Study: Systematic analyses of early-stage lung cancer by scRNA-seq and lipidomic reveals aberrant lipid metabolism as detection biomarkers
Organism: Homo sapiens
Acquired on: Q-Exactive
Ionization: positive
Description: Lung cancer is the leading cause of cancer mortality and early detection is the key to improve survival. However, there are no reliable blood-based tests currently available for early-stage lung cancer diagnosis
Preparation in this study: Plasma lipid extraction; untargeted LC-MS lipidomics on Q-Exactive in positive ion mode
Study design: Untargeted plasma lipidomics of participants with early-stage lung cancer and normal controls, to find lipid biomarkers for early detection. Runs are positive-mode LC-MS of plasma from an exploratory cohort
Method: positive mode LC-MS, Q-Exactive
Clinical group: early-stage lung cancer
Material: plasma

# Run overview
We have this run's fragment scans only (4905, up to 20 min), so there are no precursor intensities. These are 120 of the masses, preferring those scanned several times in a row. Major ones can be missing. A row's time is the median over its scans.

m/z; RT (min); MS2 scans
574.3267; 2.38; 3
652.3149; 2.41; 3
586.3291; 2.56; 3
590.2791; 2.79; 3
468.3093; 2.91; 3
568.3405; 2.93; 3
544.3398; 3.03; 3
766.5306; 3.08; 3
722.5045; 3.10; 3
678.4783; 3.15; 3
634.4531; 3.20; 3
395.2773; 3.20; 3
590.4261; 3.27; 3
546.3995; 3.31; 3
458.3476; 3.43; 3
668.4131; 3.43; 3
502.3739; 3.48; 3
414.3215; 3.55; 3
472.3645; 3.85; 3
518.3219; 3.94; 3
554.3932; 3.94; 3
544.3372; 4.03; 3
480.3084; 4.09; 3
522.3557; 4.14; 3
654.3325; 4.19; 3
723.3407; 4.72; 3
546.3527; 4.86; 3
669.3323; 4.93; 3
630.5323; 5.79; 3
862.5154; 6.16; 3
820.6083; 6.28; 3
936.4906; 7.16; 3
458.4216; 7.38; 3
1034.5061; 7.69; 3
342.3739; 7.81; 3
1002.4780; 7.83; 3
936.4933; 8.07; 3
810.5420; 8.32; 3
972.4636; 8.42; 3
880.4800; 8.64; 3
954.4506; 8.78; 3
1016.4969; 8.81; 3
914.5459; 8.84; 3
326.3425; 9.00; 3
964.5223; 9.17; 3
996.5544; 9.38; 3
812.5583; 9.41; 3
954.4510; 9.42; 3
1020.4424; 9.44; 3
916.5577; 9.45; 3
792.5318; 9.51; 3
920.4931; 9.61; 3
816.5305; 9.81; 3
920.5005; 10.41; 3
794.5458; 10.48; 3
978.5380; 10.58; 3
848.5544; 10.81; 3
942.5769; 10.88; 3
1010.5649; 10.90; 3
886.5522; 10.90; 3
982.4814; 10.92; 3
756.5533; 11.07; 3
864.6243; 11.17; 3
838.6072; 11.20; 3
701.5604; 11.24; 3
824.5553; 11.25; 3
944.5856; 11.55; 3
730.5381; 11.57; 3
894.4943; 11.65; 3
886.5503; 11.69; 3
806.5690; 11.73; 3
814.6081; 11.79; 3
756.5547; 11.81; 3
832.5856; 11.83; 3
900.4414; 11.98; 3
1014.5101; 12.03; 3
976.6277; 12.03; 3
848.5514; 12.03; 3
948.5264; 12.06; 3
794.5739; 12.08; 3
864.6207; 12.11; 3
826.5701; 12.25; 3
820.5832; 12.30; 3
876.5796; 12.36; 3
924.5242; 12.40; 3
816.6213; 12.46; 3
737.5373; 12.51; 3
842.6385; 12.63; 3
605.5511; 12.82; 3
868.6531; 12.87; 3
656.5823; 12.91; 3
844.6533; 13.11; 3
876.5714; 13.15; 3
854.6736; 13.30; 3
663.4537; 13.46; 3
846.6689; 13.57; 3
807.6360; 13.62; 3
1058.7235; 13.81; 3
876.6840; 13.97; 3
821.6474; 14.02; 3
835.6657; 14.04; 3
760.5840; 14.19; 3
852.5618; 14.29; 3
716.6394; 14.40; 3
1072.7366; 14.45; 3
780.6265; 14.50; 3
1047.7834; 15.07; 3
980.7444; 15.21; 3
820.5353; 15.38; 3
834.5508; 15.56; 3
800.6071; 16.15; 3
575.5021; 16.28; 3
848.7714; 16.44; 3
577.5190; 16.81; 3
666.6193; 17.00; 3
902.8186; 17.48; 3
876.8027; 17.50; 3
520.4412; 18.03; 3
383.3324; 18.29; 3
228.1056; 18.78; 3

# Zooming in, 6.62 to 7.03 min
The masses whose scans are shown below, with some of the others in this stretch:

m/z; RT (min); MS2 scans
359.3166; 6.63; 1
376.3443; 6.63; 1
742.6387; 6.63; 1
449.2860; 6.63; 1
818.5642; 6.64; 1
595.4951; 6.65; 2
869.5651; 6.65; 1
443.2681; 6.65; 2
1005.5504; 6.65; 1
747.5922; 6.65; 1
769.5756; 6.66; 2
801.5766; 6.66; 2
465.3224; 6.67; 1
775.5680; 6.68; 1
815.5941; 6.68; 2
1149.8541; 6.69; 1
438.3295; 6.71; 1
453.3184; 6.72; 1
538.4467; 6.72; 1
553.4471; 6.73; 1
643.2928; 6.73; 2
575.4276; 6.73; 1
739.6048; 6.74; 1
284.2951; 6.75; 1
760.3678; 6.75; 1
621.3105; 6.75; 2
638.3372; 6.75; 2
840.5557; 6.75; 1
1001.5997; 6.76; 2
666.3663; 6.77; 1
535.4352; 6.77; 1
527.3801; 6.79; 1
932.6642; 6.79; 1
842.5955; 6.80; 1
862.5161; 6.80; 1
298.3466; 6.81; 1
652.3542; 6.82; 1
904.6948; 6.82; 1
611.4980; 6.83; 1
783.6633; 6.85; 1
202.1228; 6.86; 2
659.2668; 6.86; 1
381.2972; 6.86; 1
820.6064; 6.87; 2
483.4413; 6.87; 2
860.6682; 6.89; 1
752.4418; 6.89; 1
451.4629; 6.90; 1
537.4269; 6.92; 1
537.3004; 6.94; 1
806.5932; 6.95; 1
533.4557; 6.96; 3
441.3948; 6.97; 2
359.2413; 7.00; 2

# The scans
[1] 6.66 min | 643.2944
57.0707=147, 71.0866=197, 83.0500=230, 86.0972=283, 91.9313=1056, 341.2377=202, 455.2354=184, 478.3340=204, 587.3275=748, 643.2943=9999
Small ions: 86.0972 C5H12N+, 71.0866 C5H11+, 57.0707 C4H9+. Commonly read as 86.0972 (leucine or isoleucine immonium), though other structures fit. No formula scored well. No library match.

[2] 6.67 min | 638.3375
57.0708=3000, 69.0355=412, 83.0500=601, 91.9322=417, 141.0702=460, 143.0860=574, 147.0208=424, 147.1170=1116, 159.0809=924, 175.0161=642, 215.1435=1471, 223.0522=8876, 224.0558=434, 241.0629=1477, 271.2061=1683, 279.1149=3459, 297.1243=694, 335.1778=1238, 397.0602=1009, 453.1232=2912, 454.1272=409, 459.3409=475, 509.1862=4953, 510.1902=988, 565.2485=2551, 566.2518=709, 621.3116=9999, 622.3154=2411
[M+NH4]+ of C33H50O7P2; best candidate, uncertain: CC(C)(C)c1ccc(OP2OCC3(CO2)COP(=O)(Oc2ccc(C(C)(C)C)cc2C(C)(C)C)OC3)c(C(C)(C)C)c1. Estimated probability 0.55.
Candidates for C33H50O7P2 [M+NH4]+, with the chance of each: CC(C)(C)c1ccc(OP2OCC3(CO2)COP(=O)(Oc2ccc(C(C)(C)C)cc2C(C)(C)C)OC3)c(C(C)(C)C)c1: 55%; other: 45%
Peaks: 621.3116 C33H51O7P2+ (loss of NH3); 565.2485 C29H43O7P2+ (loss of C4H11N); 509.1862 C25H35O7P2+; 453.1232 C21H27O7P2+; 397.0602 C17H19O7P2+; 297.1243 C15H22O4P+; 271.2061 C19H27O+; 241.0629 C11H14O4P+; 215.1435 C15H19O+; 175.0161 C6H8O4P+; 159.0809 C11H11O+; 147.1170 C11H15+; 147.0208 C5H8O3P+; 143.0860 C11H11+; 141.0702 C11H9+; 83.0500 C5H7O+; 57.0708 C4H9+

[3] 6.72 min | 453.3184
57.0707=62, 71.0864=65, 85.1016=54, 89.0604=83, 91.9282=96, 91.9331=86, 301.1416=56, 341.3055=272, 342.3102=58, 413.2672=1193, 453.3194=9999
Best ion formula, uncertain: C24H46NaO6+.

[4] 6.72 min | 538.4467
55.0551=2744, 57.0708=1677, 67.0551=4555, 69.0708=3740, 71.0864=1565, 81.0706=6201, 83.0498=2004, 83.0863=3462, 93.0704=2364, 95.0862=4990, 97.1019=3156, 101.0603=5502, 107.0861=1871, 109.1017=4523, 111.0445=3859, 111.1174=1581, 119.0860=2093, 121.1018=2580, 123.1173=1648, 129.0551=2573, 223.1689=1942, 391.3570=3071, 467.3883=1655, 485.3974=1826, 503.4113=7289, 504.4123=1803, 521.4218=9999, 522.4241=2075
Likely formula C32H56O5 ([M+NH4]+, ion C32H60NO5+). This scan alone may not settle the call. Estimated probability 0.71.
Peaks: 521.4218 C32H57O5+ (loss of NH3); 503.4113 C32H55O4+ (loss of H2O + NH3); 467.3883 C32H51O2+; 391.3570 C26H47O2+; 223.1689 C14H23O2+; 129.0551 C6H9O3+; 123.1173 C9H15+; 121.1018 C9H13+; 119.0860 C9H11+; 111.1174 C8H15+; 111.0445 C6H7O2+; 109.1017 C8H13+; 107.0861 C8H11+; 101.0603 C5H9O2+; 97.1019 C7H13+; 95.0862 C7H11+; 93.0704 C7H9+; 83.0863 C6H11+; 83.0498 C5H7O+; 81.0706 C6H9+; 71.0864 C5H11+; 69.0708 C5H9+; 67.0551 C5H7+; 57.0708 C4H9+; 55.0551 C4H7+

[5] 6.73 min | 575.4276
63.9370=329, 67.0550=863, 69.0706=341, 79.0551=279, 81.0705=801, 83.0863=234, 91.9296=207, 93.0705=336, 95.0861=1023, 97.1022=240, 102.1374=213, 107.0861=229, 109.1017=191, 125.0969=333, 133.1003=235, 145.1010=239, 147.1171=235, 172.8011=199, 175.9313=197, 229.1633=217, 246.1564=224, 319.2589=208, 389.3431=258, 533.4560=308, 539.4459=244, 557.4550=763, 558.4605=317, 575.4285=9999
Small ions: 147.1171 C11H15+, 109.1017 C8H13+, 107.0861 C8H11+, 97.1022 C7H13+, 95.0861 C7H11+, 93.0705 C7H9+, 83.0863 C6H11+, 81.0705 C6H9+, 79.0551 C6H7+, 69.0706 C5H9+, 67.0550 C5H7+. No formula scored well. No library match.

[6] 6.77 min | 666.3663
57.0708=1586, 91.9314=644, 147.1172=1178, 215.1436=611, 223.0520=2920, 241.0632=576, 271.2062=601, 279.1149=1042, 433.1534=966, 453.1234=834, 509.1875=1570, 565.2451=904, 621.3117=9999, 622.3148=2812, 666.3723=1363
Precursor loses C2H7N to 621.3117. Small ions: 147.1172 C11H15+, 57.0708 C4H9+. No formula scored well. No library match.

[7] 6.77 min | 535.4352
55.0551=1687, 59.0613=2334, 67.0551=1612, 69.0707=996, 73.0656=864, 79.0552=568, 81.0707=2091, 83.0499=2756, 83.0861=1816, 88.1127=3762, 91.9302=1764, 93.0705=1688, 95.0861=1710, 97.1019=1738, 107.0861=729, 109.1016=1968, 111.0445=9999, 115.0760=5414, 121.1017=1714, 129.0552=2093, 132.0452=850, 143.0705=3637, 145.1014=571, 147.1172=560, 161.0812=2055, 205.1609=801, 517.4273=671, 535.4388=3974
Small ions: 147.1172 C11H15+, 121.1017 C9H13+, 109.1016 C8H13+, 107.0861 C8H11+, 97.1019 C7H13+, 95.0861 C7H11+, 93.0705 C7H9+, 88.1127 C5H14N+, 83.0861 C6H11+, 81.0707 C6H9+, 79.0552 C6H7+, 69.0707 C5H9+, 67.0551 C5H7+, 59.0613 C2H7N2+, 55.0551 C4H7+. No formula scored well. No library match.

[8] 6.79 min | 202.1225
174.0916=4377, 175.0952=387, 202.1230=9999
[M+H]+ of C13H15NO; best candidate, uncertain: 6-ethoxy-2,4-dimethylquinoline, CCOc1ccc2nc(C)cc(C)c2c1. Estimated probability 0.66.
Candidates for C13H15NO [M+H]+, with the chance of each: 6-ethoxy-2,4-dimethylquinoline, CCOc1ccc2nc(C)cc(C)c2c1: 66%; other: 34%
Peaks: 202.1230 precursor; 174.0916 C11H12NO+ (loss of C2H4)

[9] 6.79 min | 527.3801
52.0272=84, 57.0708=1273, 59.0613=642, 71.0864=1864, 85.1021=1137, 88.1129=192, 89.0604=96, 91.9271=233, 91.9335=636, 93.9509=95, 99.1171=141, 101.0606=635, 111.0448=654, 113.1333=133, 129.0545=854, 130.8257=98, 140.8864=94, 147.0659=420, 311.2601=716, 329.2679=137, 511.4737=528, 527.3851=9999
Small ions: 113.1333 C8H17+, 99.1171 C7H15+, 89.0604 C4H9O2+, 88.1129 C5H14N+, 85.1021 C6H13+, 71.0864 C5H11+, 59.0613 C2H7N2+, 57.0708 C4H9+. No formula scored well. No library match.

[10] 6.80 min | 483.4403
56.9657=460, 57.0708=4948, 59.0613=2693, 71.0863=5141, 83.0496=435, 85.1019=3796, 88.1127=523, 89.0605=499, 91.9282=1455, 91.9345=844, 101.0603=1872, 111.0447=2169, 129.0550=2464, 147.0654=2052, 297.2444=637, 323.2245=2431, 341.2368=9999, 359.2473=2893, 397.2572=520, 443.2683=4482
Likely formula C30H58O4 ([M+H]+, ion C30H59O4+). Some main peaks are unassigned, so the spectrum may be mixed.

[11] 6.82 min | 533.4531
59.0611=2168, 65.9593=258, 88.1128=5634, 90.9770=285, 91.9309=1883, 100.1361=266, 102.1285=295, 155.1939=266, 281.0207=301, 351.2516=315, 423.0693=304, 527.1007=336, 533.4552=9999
Composition C32H62NaO4+; not identified further. Another ion of the same compound would help confirm this.

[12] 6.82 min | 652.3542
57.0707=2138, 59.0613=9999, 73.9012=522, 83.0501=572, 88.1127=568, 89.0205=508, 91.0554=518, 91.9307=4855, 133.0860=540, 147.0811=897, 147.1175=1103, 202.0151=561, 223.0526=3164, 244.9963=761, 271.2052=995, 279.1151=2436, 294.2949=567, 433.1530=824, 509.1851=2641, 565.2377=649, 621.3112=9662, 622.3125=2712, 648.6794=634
Precursor loses CH5N to 621.3112. Small ions: 147.1175 C11H15+, 91.0554 C7H7+, 88.1127 C5H14N+, 59.0613 C2H7N2+, 57.0707 C4H9+. No formula scored well. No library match.

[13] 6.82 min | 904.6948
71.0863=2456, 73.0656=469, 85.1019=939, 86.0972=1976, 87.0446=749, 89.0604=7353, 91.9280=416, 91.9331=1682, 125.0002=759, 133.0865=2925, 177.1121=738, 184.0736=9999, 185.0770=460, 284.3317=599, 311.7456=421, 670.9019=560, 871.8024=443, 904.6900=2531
Small ions: 89.0604 C4H9O2+, 87.0446 C4H7O2+, 86.0972 C5H12N+, 85.1019 C6H13+, 71.0863 C5H11+. Commonly read as 89.0604 (polyethylene glycol unit), though other structures fit. No formula scored well. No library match.

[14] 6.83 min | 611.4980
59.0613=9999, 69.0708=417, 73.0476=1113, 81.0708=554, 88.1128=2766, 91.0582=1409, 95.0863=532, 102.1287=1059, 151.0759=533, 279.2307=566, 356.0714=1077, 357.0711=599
Small ions: 102.1287 C6H16N+, 95.0863 C7H11+, 88.1128 C5H14N+, 81.0708 C6H9+, 59.0613 C2H7N2+. No formula scored well. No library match.

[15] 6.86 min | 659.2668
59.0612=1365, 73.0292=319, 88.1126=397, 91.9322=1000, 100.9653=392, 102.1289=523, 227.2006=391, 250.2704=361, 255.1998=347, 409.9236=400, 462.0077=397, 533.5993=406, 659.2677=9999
Best ion formula, uncertain: C33H50KO7P2+. Another ion of the same compound would help confirm this.

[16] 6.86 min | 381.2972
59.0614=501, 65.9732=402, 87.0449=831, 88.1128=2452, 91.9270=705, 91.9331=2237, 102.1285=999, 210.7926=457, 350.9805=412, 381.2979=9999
Composition C21H42NaO4+; not identified further. Another ion of the same compound would help confirm this.

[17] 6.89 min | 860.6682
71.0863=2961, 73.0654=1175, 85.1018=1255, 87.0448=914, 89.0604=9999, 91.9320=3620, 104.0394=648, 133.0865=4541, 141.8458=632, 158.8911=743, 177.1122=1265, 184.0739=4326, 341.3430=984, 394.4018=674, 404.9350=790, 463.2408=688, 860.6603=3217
Small ions: 89.0604 C4H9O2+, 87.0448 C4H7O2+, 85.1018 C6H13+, 71.0863 C5H11+. Commonly read as 89.0604 (polyethylene glycol unit), though other structures fit. No formula scored well. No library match.

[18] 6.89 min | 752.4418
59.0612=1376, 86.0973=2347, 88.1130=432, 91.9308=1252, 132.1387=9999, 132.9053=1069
Small ions: 132.1387 C7H18NO+, 86.0973 C5H12N+, 59.0612 C2H7N2+. Commonly read as 86.0973 (leucine or isoleucine immonium), though other structures fit. No formula scored well. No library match.

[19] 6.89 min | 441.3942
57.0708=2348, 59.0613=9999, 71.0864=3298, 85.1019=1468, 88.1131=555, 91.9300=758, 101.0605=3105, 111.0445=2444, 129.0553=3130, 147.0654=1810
Likely formula C27H52O4 ([M+H]+, ion C27H53O4+). Estimated probability 0.90. Likely class: Fatty Acyls.
Candidates for C27H52O4 [M+H]+, with the chance of each: CCCCCCCCCCCCCOC(=O)CCCCC(=O)OCCCCCCCC (in silico): 14%; other: 86%
Peaks: 147.0654 C6H11O4+; 129.0553 C6H9O3+; 111.0445 C6H7O2+; 101.0605 C5H9O2+; 85.1019 C6H13+; 71.0864 C5H11+; 57.0708 C4H9+

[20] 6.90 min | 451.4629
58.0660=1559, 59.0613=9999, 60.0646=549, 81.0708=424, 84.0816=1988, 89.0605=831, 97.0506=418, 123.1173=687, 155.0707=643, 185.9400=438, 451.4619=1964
Best ion formula, uncertain: C29H59N2O+. Estimated probability 0.57.
Candidates for C29H58N2O [M+H]+, with the chance of each: CCCCCCCCCCCCCCCCCCCC(=O)NC1CC(C)(C)NC(C)(C)C1 (in silico): 15%; other: 85%
Peaks: 451.4619 precursor; 123.1173 C9H15+; 84.0816 C5H10N+; 81.0708 C6H9+; 59.0613 C2H7N2+; 58.0660 C3H8N+

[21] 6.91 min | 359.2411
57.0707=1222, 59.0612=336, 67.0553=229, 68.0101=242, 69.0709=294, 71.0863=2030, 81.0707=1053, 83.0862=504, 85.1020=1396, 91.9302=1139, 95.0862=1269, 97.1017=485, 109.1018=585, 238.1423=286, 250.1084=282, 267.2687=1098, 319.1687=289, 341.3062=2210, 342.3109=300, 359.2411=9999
Likely formula C17H36O6 ([M+Na]+, ion C17H36NaO6+). Another ion of the same compound would help confirm this. Estimated probability 0.88.
Peaks: 359.2411 precursor; 109.1018 C8H13+; 97.1017 C7H13+; 95.0862 C7H11+; 85.1020 C6H13+; 83.0862 C6H11+; 81.0707 C6H9+; 71.0863 C5H11+; 69.0709 C5H9+; 67.0553 C5H7+; 57.0707 C4H9+

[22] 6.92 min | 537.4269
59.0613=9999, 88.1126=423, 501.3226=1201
Small ions: 59.0613 C2H7N2+. Ranked ion formulas (unconfirmed): C31H57N2O5+, score 0.39. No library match.

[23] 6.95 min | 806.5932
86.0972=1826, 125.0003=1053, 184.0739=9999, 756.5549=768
A weak lead: PC 35:1;O2, C43H84NO10P, [M+H]+. Estimated probability 0.57.
Peaks: 756.5549 C42H79NO8P+; 184.0739 C5H15NO4P+; 125.0003 C2H6O4P+; 86.0972 C5H12N+

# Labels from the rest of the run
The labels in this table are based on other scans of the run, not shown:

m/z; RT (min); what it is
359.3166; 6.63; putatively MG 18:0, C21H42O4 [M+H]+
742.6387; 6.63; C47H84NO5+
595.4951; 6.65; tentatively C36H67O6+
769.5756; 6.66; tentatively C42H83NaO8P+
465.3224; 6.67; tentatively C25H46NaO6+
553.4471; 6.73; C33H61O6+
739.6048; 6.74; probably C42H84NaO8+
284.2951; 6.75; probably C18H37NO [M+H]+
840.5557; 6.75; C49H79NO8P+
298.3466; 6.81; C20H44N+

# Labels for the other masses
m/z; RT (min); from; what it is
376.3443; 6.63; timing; probably [M+NH4]+ of the molecule that gives 359.3166 (putatively MG 18:0)
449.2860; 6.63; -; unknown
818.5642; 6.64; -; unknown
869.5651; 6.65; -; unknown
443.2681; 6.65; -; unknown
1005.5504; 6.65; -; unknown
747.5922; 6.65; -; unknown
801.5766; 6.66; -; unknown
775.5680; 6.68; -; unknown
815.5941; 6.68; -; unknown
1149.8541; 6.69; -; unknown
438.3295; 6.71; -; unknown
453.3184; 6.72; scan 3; tentatively C24H46NaO6+
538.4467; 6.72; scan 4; probably C32H56O5 [M+NH4]+
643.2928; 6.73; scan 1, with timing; probably [M+Na]+ of the molecule that gives 638.3372 (C33H50O7P2), usually a lab contaminant
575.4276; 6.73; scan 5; unknown
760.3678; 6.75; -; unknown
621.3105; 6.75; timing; probably [M+H]+ of the molecule that gives 638.3372 (C33H50O7P2), usually a lab contaminant
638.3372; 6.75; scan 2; tentatively CC(C)(C)c1ccc(OP2OCC3(CO2)COP(=O)(Oc2ccc(C(C)(C)C)cc2C(C)(C)C)OC3)c(C(C)(C)C)c1, C33H50O7P2 [M+NH4]+, usually a lab contaminant
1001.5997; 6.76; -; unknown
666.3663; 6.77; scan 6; unknown
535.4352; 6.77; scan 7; unknown
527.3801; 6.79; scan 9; unknown
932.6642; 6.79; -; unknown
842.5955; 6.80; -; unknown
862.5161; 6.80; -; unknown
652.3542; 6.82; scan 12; unknown
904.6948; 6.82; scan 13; unknown
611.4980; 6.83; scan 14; unknown
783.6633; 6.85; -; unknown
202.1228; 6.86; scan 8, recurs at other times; tentatively 6-ethoxy-2,4-dimethylquinoline, C13H15NO [M+H]+ (perhaps background, or a peak's tail)
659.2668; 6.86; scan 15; tentatively C33H50KO7P2+
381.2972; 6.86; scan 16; probably C21H42NaO4+
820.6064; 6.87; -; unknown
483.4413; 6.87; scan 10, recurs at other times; probably C30H58O4 [M+H]+ (the spectrum may be mixed) (perhaps background, or a peak's tail)
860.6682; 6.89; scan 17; unknown
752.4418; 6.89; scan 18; unknown
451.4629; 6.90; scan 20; tentatively C29H59N2O+
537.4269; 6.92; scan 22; unknown
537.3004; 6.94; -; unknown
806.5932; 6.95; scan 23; tentatively PC 35:1;O2, C43H84NO10P [M+H]+
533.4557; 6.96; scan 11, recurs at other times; probably C32H62NaO4+ (perhaps background, or a peak's tail)
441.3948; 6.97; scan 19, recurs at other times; probably C27H52O4 [M+H]+ (perhaps background, or a peak's tail)
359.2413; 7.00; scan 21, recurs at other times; probably C17H36O6 [M+Na]+ (perhaps background, or a peak's tail)

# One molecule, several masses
- At 6.63 min, 2 masses probably come from one molecule, putatively MG 18:0 (C21H42O4): 359.3166 [M+H]+ and 376.3443 [M+NH4]+.
- At 6.75 min, 3 masses probably come from one molecule, tentatively CC(C)(C)c1ccc(OP2OCC3(CO2)COP(=O)(Oc2ccc(C(C)(C)C)cc2C(C)(C)C)OC3)c(C(C)(C)C)c1 (C33H50O7P2), usually a lab contaminant: 638.3372 [M+NH4]+, 621.3105 [M+H]+ and 643.2928 [M+Na]+.